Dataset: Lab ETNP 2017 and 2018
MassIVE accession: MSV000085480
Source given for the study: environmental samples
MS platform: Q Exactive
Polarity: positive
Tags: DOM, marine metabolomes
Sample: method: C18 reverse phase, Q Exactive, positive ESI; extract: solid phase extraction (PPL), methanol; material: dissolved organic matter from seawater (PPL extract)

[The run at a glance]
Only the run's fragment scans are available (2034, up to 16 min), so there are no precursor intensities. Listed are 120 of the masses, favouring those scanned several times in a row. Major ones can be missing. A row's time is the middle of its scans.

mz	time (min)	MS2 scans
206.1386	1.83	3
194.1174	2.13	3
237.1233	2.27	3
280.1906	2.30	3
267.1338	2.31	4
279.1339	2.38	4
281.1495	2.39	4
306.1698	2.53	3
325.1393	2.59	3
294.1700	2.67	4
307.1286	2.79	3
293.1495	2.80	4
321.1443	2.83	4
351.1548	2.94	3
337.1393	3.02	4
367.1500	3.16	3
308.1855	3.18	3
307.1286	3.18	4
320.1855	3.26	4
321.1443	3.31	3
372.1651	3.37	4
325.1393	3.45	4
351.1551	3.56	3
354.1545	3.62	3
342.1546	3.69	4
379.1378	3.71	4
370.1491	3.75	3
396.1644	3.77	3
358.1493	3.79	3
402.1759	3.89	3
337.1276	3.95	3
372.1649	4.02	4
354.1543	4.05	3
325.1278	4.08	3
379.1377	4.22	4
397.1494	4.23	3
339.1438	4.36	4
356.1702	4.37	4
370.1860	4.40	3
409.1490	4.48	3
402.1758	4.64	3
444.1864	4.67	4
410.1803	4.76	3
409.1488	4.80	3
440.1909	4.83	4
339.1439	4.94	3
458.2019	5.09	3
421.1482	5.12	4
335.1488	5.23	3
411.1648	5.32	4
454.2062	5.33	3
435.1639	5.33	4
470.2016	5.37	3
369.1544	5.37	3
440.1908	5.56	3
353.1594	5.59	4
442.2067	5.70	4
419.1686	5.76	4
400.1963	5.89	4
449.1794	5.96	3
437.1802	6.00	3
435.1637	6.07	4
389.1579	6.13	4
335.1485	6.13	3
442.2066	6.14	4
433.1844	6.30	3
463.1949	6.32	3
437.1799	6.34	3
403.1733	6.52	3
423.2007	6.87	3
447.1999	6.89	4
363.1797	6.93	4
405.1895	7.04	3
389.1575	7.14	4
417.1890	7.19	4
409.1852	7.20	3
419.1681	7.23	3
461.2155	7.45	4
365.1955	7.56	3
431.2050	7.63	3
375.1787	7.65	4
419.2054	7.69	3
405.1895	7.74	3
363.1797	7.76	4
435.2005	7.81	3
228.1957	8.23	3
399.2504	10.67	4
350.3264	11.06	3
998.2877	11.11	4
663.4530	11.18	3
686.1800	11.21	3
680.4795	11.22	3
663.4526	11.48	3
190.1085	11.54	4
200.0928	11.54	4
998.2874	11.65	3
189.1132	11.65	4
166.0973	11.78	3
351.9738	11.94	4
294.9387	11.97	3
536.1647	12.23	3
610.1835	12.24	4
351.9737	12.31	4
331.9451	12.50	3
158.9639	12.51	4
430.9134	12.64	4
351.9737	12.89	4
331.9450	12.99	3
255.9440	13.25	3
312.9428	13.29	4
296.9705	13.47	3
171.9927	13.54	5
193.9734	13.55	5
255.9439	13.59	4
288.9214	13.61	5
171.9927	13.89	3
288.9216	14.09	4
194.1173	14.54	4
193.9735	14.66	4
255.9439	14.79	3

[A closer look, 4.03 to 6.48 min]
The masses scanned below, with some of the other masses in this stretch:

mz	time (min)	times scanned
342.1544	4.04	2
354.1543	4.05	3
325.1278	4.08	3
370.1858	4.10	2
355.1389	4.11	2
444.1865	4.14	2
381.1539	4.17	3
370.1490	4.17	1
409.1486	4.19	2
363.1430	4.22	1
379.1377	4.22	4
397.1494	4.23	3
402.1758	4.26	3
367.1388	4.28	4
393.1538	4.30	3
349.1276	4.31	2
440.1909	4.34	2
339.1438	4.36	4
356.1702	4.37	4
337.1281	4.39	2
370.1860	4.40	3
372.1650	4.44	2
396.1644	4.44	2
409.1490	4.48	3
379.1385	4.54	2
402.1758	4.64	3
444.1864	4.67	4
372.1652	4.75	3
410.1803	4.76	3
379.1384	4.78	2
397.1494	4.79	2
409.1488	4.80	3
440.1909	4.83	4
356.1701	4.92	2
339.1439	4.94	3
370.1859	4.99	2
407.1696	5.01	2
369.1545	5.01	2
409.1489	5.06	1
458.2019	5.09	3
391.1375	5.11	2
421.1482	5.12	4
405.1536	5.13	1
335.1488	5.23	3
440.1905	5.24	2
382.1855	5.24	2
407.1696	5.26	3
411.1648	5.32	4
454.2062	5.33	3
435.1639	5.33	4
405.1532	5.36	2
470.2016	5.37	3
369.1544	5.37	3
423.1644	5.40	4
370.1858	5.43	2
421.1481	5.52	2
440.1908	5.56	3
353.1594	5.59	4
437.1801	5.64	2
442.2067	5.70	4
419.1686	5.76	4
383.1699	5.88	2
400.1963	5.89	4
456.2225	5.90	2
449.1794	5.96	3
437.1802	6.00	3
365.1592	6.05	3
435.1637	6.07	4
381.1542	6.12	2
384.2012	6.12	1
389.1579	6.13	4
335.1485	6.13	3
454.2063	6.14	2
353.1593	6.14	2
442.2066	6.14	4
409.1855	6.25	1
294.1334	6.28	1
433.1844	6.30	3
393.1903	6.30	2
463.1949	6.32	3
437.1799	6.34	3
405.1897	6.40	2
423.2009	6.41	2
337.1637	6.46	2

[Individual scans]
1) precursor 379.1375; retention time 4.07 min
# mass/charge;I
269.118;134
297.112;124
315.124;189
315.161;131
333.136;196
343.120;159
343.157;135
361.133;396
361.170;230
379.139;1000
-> Ion formula C19H23O8+; adduct and structure open. (p = 0.98).
Peak formulas, by exact mass:
269.118 C17H17O3+
297.112 C18H17O4+
379.139 precursor

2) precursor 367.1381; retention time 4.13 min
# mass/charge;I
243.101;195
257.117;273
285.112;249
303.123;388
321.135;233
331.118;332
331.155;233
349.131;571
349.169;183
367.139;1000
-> C18H23O8+; most likely C18H22O8 as [M+H]+. No structure assigned. (p = 0.89).
Peak formulas, by exact mass:
243.101 C15H15O3+
257.117 C16H17O3+
285.112 C17H17O4+
303.123 C17H19O5+
331.118 C18H19O6+
367.139 precursor

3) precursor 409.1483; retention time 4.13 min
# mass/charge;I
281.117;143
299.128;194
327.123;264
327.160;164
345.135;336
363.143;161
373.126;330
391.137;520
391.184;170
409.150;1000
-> Ion formula C20H25O9+; adduct and structure open. (p = 1.00).
Peak formulas, by exact mass:
281.117 C18H17O3+
299.128 C18H19O4+
327.123 C19H19O5+
363.143 C19H23O7+
409.150 precursor

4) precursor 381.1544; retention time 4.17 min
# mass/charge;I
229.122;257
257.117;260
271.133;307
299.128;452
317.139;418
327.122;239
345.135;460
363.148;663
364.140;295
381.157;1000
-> Precursor loses 2 H2O to 345.135, 3 H2O to 327.122, CH2O2 + H2O to 317.139.

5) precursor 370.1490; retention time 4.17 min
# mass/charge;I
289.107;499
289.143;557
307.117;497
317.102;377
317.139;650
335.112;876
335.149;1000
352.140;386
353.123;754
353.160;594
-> Ion formula C17H24NO8+; adduct and structure open. (p = 0.99).
Peak formulas, by exact mass:
289.107 C16H17O5+
307.117 C16H19O6+
317.102 C17H17O6+
335.112 C17H19O7+
352.140 C17H22NO7+
353.123 C17H21O8+

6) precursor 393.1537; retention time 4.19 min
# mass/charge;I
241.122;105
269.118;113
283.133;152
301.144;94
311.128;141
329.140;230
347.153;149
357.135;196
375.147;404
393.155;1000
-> Ion formula C20H25O8+; adduct and structure open. (p = 1.00).
Peak formulas, by exact mass:
241.122 C16H17O2+
269.118 C17H17O3+
283.133 C18H19O3+
301.144 C18H21O4+
311.128 C19H19O4+
393.155 precursor

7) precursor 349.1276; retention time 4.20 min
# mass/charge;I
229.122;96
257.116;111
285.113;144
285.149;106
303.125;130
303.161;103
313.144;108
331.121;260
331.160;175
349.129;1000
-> C18H21O7+; most likely C18H20O7 as [M+H]+. No structure assigned. (p = 0.80).
Peak formulas, by exact mass:
229.122 C15H17O2+
257.116 C16H17O3+
349.129 precursor

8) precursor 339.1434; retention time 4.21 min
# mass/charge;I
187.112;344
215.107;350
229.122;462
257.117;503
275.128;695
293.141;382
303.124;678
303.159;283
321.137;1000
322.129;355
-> Precursor loses 2 H2O to 303.124, CH2O2 + H2O to 275.128.

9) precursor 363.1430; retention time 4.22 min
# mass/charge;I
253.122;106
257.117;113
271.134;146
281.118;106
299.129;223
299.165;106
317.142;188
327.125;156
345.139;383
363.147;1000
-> Not annotated.

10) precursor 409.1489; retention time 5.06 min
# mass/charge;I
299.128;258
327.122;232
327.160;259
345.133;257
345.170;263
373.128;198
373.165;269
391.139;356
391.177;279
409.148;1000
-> Tentatively Eurycomanone, C=C1C(O)C2(O)OCC34C(CC5C(C)=CC(=O)C(O)C5(C)C23)OC(=O)C(O)C14O or a related isomer (C20H24O9, [M+H]+). (p = 0.57).
Structure candidates for C20H24O9 [M+H]+, most likely first:
16% Eurycomanone, C=C1C(O)C2(O)OCC34C(CC5C(C)=CC(=O)C(O)C5(C)C23)OC(=O)C(O)C14O
7% CC1C(=O)OC2C(O)C34C5CC(C(C)(C)C)C36CC(=O)OC6OC4(C(=O)O5)C12O
4% CC1=CC(=O)C(O)C2(C)C1CC1OC(=O)C(O)C3(O)C(C)C4(O)C(=O)OCC13C42
73% something else
Peak formulas, by exact mass:
299.128 C18H19O4+
327.122 C19H19O5+
345.133 C19H21O6+
373.128 C20H21O7+
391.139 C20H23O8+
409.148 precursor

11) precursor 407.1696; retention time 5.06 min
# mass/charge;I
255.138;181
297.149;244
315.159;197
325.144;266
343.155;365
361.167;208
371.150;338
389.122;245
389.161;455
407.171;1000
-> C21H27O8+; most likely C21H26O8 as [M+H]+. No structure assigned. (p = 0.87).
Peak formulas, by exact mass:
255.138 C17H19O2+
297.149 C19H21O3+
315.159 C19H23O4+
325.144 C20H21O4+
343.155 C20H23O5+
371.150 C21H23O6+
407.171 precursor

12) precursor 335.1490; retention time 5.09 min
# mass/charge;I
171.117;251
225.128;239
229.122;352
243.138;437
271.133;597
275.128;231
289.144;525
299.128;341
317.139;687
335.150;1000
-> C18H23O6+; most likely C18H22O6 as [M+H]+. No structure assigned. (p = 0.88).
Peak formulas, by exact mass:
171.117 C13H15+
225.128 C16H17O+
229.122 C15H17O2+
243.138 C16H19O2+
271.133 C17H19O3+
275.128 C16H19O4+
289.144 C17H21O4+
299.128 C18H19O4+
335.150 precursor

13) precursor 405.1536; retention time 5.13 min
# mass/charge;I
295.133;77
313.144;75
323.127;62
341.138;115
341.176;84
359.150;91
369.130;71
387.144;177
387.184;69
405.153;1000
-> Likely calcium adduct ion: CaC15H29N2O8+. (p = 0.69)

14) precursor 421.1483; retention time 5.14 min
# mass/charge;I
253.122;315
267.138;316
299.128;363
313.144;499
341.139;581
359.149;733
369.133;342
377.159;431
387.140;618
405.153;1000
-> Tentative composition C21H25O9+. (p = 0.53).
Peak formulas, by exact mass:
253.122 C17H17O2+
267.138 C18H19O2+
299.128 C18H19O4+
313.144 C19H21O4+
341.139 C20H21O5+
359.149 C20H23O6+
377.159 C20H25O7+

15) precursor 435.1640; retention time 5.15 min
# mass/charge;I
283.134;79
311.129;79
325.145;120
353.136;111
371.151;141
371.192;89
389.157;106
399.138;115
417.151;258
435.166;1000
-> Ion formula C22H27O9+; adduct and structure open. This scan alone may not settle the call.

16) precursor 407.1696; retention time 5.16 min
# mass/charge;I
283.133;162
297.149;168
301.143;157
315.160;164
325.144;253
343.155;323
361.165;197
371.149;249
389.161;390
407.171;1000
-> C21H27O8+; most likely C21H26O8 as [M+H]+. No structure assigned. (p = 0.86).
Peak formulas, by exact mass:
283.133 C18H19O3+
297.149 C19H21O3+
301.143 C18H21O4+
315.160 C19H23O4+
325.144 C20H21O4+
343.155 C20H23O5+
361.165 C20H25O6+
371.149 C21H23O6+
407.171 precursor

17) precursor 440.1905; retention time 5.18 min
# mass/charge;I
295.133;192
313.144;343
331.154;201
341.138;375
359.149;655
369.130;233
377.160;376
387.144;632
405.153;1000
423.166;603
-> C21H30NO9+; most likely C21H26O9 as [M+NH4]+. No structure assigned. (p = 0.97).
Peak formulas, by exact mass:
295.133 C19H19O3+
313.144 C19H21O4+
331.154 C19H23O5+
341.138 C20H21O5+
359.149 C20H23O6+
377.160 C20H25O7+
387.144 C21H23O7+
423.166 C21H27O9+

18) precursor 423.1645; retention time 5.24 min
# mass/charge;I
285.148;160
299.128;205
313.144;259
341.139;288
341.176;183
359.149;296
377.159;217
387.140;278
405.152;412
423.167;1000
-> C21H27O9+; most likely C21H26O9 as [M+H]+. No structure assigned. (p = 0.94). Class: Prenol lipids.
Peak formulas, by exact mass:
285.148 C18H21O3+
299.128 C18H19O4+
313.144 C19H21O4+
341.139 C20H21O5+
359.149 C20H23O6+
377.159 C20H25O7+
423.167 precursor

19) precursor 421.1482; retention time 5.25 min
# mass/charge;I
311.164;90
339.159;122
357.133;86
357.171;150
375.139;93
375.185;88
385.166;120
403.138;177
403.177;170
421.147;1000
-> Tentative composition C21H25O9+. This scan alone may not settle the call. (p = 0.86).
Peak formulas, by exact mass:
357.133 C20H21O6+
403.138 C21H23O8+
421.147 precursor

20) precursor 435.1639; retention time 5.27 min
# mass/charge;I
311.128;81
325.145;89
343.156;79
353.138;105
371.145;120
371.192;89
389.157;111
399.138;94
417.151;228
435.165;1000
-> C22H27O9+; most likely C22H26O9 as [M+H]+. No structure assigned.

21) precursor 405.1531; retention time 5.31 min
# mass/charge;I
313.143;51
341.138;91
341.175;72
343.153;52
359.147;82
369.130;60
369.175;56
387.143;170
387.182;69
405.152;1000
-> Likely calcium adduct ion: CaC15H29N2O8+. (p = 0.69)

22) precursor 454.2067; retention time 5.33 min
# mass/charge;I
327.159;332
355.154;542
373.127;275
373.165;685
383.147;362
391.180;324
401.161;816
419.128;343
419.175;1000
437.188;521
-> C22H32NO9+; most likely C22H28O9 as [M+NH4]+. No structure assigned. (p = 0.95). Class: Prenol lipids.
Peak formulas, by exact mass:
327.159 C20H23O4+
355.154 C21H23O5+
373.165 C21H25O6+
401.161 C22H25O7+

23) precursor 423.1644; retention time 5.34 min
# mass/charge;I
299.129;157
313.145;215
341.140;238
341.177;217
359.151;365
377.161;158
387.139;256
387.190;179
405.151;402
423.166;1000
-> Ion formula C21H27O9+; adduct and structure open. This scan alone may not settle the call.

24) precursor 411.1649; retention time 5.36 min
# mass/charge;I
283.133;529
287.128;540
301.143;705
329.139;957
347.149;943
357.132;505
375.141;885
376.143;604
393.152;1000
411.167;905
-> Ion formula C20H27O9+; adduct and structure open. (p = 1.00).
Peak formulas, by exact mass:
283.133 C18H19O3+
287.128 C17H19O4+
301.143 C18H21O4+
329.139 C19H21O5+
347.149 C19H23O6+
357.132 C20H21O6+
411.167 precursor

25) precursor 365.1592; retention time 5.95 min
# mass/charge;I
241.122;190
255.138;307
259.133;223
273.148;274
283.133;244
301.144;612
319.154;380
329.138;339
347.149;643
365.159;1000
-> Ion formula C19H25O7+; adduct and structure open. (p = 1.00).
Peak formulas, by exact mass:
241.122 C16H17O2+
255.138 C17H19O2+
259.133 C16H19O3+
273.148 C17H21O3+
283.133 C18H19O3+
301.144 C18H21O4+
319.154 C18H23O5+
329.138 C19H21O5+
347.149 C19H23O6+
365.159 precursor

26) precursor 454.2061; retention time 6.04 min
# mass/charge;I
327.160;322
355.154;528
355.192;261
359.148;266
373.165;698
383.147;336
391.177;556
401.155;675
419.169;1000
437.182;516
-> C22H32NO9+; most likely C22H28O9 as [M+NH4]+. No structure assigned. (p = 0.96).
Peak formulas, by exact mass:
327.160 C20H23O4+
355.154 C21H23O5+
359.148 C20H23O6+
373.165 C21H25O6+
419.169 C22H27O8+
437.182 C22H29O9+

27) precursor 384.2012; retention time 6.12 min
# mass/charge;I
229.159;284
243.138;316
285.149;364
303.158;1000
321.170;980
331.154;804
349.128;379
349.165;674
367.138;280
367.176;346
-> C19H30NO7+; most likely C19H26O7 as [M+NH4]+. No structure assigned. (p = 0.94).
Peak formulas, by exact mass:
229.159 C16H21O+
243.138 C16H19O2+
285.149 C18H21O3+
303.158 C18H23O4+
321.170 C18H25O5+
331.154 C19H23O5+
349.165 C19H25O6+
367.176 C19H27O7+

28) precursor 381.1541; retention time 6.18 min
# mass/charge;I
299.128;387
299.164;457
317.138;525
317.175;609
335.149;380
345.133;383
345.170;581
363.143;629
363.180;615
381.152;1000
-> C19H25O8+; most likely C19H24O8 as [M+H]+. No structure assigned. (p = 0.92).
Peak formulas, by exact mass:
299.128 C18H19O4+
317.138 C18H21O5+
335.149 C18H23O6+
345.133 C19H21O6+
363.143 C19H23O7+
381.152 precursor

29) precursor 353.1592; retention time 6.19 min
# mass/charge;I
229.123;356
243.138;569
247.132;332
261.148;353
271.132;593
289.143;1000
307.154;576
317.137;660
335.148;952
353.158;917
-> C18H25O7+; most likely C18H24O7 as [M+H]+. No structure assigned. (p = 0.91).
Structure candidates for C18H24O7 [M+H]+, most likely first:
8% CC1C(=O)OC2CC34C5CC(C(C)(C)C)C3C(O)OC4(C(=O)O5)C21O
3% CC(=O)C1=C(C(=O)O)OC2C(O)C3(O)CCCCC3C(C)(C1=O)C2C
89% something else
Peak formulas, by exact mass:
229.123 C15H17O2+
243.138 C16H19O2+
247.132 C15H19O3+
261.148 C16H21O3+
271.132 C17H19O3+
289.143 C17H21O4+
307.154 C17H23O5+
317.137 C18H21O5+
335.148 C18H23O6+
353.158 precursor

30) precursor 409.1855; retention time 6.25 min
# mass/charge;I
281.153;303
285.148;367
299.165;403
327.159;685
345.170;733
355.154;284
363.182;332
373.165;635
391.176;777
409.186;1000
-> Ion formula C21H29O8+; adduct and structure open. (p = 1.00).
Peak formulas, by exact mass:
281.153 C19H21O2+
285.148 C18H21O3+
299.165 C19H23O3+
327.159 C20H23O4+
345.170 C20H25O5+
355.154 C21H23O5+
373.165 C21H25O6+
391.176 C21H27O7+
409.186 precursor

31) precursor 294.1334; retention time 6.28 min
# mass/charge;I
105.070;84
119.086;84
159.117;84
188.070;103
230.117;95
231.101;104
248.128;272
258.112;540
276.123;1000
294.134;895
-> Ion formula C15H20NO5+; adduct and structure open. (p = 1.00).
Peak formulas, by exact mass:
105.070 C8H9+
119.086 C9H11+
159.117 C12H15+
188.070 C11H10NO2+
230.117 C14H16NO2+
231.101 C14H15O3+
248.128 C14H18NO3+
258.112 C15H16NO3+
276.123 C15H18NO4+
294.134 precursor

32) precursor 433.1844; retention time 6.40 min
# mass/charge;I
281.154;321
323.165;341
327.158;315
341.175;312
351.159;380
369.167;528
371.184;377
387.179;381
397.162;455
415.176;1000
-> Precursor loses CH2O2 to 387.179.

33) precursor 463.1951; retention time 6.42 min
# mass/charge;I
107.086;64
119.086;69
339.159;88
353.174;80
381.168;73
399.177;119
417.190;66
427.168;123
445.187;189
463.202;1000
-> Precursor loses CH2O2 to 417.190. Small ions: 119.086 C9H11+, 107.086 C8H11+.

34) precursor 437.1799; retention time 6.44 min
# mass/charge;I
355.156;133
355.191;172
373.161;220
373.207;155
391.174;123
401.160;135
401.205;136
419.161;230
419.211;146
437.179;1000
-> C22H29O9+; most likely C22H28O9 as [M+H]+. No structure assigned. (p = 0.87).
Peak formulas, by exact mass:
401.160 C22H25O7+
437.179 precursor

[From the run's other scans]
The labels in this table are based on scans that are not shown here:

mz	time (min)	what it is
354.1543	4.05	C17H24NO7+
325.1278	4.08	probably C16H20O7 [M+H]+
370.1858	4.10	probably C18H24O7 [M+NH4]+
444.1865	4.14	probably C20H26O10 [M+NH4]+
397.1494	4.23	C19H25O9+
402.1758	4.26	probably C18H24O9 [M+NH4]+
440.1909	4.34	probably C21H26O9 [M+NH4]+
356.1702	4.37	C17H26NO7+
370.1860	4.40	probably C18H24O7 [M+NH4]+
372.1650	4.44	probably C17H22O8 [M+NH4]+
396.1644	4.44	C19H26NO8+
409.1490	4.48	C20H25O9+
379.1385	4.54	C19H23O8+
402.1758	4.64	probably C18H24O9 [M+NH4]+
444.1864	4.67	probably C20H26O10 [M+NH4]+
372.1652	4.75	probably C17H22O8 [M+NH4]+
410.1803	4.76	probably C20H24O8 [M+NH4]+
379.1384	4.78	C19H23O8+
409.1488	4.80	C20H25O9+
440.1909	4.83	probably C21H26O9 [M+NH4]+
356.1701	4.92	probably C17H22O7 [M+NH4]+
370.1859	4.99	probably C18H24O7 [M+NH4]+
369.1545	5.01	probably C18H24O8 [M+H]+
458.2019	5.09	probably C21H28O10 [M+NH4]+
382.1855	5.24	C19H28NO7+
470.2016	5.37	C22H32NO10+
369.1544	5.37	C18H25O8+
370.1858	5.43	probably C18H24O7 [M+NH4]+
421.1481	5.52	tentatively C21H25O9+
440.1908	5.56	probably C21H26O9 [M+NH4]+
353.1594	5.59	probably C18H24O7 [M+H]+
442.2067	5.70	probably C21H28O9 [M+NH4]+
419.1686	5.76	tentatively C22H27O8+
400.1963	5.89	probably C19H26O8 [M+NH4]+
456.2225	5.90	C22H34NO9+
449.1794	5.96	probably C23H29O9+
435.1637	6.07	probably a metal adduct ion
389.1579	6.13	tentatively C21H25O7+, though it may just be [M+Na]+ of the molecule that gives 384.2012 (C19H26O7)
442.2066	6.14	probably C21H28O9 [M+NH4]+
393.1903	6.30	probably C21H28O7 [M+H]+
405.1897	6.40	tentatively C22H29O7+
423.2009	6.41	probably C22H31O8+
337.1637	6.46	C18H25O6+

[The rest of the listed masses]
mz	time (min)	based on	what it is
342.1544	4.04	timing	probably [M+NH4]+ of the molecule that gives 325.1278 (C16H20O7)
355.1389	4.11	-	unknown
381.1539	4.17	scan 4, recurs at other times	unknown (perhaps background, or a peak's tail)
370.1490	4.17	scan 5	C17H24NO8+
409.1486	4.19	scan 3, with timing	probably [M+H-H2O]+ of the molecule that gives 444.1865 (C20H26O10)
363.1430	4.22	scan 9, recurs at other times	unknown (perhaps background, or a peak's tail)
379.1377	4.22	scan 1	C19H23O8+
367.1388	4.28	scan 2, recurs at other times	probably C18H22O8 [M+H]+ (perhaps background, or a peak's tail)
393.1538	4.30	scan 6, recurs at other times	C20H25O8+ (perhaps background, or a peak's tail)
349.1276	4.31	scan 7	probably C18H20O7 [M+H]+
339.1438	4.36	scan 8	unknown
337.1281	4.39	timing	probably [M+H-H2O]+ of the molecule that gives 372.1650 (C17H22O8)
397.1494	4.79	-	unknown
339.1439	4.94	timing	probably [M+H]+ of the molecule that gives 356.1701 (C17H22O7)
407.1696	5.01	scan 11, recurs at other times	probably C21H26O8 [M+H]+ (perhaps background, or a peak's tail)
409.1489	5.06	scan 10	tentatively Eurycomanone or an isomer, C20H24O9 [M+H]+
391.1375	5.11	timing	probably [M+H-H2O]+ of the molecule that gives 409.1489 (tentatively Eurycomanone or an isomer)
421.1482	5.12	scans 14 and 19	tentatively C21H25O9+
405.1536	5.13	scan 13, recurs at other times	probably a calcium adduct ion (perhaps background, or a peak's tail)
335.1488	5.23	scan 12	probably C18H22O6 [M+H]+
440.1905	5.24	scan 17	probably C21H26O9 [M+NH4]+
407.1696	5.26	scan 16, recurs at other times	probably C21H26O8 [M+H]+ (perhaps background, or a peak's tail)
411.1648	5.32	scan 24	C20H27O9+
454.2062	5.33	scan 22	probably C22H28O9 [M+NH4]+
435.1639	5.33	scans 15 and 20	probably C22H26O9 [M+H]+
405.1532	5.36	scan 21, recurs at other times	probably a calcium adduct ion (perhaps background, or a peak's tail)
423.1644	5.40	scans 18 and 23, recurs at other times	probably C21H26O9 [M+H]+ (perhaps background, or a peak's tail)
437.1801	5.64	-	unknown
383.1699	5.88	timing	probably [M+H]+ of the molecule that gives 400.1963 (C19H26O8)
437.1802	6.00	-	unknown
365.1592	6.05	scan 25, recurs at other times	C19H25O7+ (perhaps background, or a peak's tail)
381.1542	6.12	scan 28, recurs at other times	probably C19H24O8 [M+H]+ (perhaps background, or a peak's tail)
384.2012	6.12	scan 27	probably C19H26O7 [M+NH4]+
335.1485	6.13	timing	probably [M+H-H2O]+ of the molecule that gives 353.1593 (C18H24O7)
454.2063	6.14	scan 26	probably C22H28O9 [M+NH4]+
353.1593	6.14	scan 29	probably C18H24O7 [M+H]+
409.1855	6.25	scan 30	C21H29O8+
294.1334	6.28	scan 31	C15H20NO5+
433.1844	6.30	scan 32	unknown
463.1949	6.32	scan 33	unknown
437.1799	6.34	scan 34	probably C22H28O9 [M+H]+

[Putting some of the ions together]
- At 4.08 min, 2 masses probably come from one molecule, C16H20O7: 325.1278 [M+H]+ and 342.1544 [M+NH4]+.
- At 4.14 min, 2 masses probably come from one molecule, C20H26O10: 444.1865 [M+NH4]+ and 409.1486 [M+H-H2O]+.
- At 4.44 min, 2 masses probably come from one molecule, C17H22O8: 372.1650 [M+NH4]+ and 337.1281 [M+H-H2O]+.
- At 4.92 min, 2 masses probably come from one molecule, C17H22O7: 356.1701 [M+NH4]+ and 339.1439 [M+H]+.
- At 5.06 min, 2 masses probably come from one molecule, tentatively Eurycomanone or an isomer (C20H24O9): 409.1489 [M+H]+ and 391.1375 [M+H-H2O]+.
- At 5.89 min, 2 masses probably come from one molecule, C19H26O8: 400.1963 [M+NH4]+ and 383.1699 [M+H]+.
- At 6.14 min, 2 masses probably come from one molecule, C18H24O7: 353.1593 [M+H]+ and 335.1485 [M+H-H2O]+.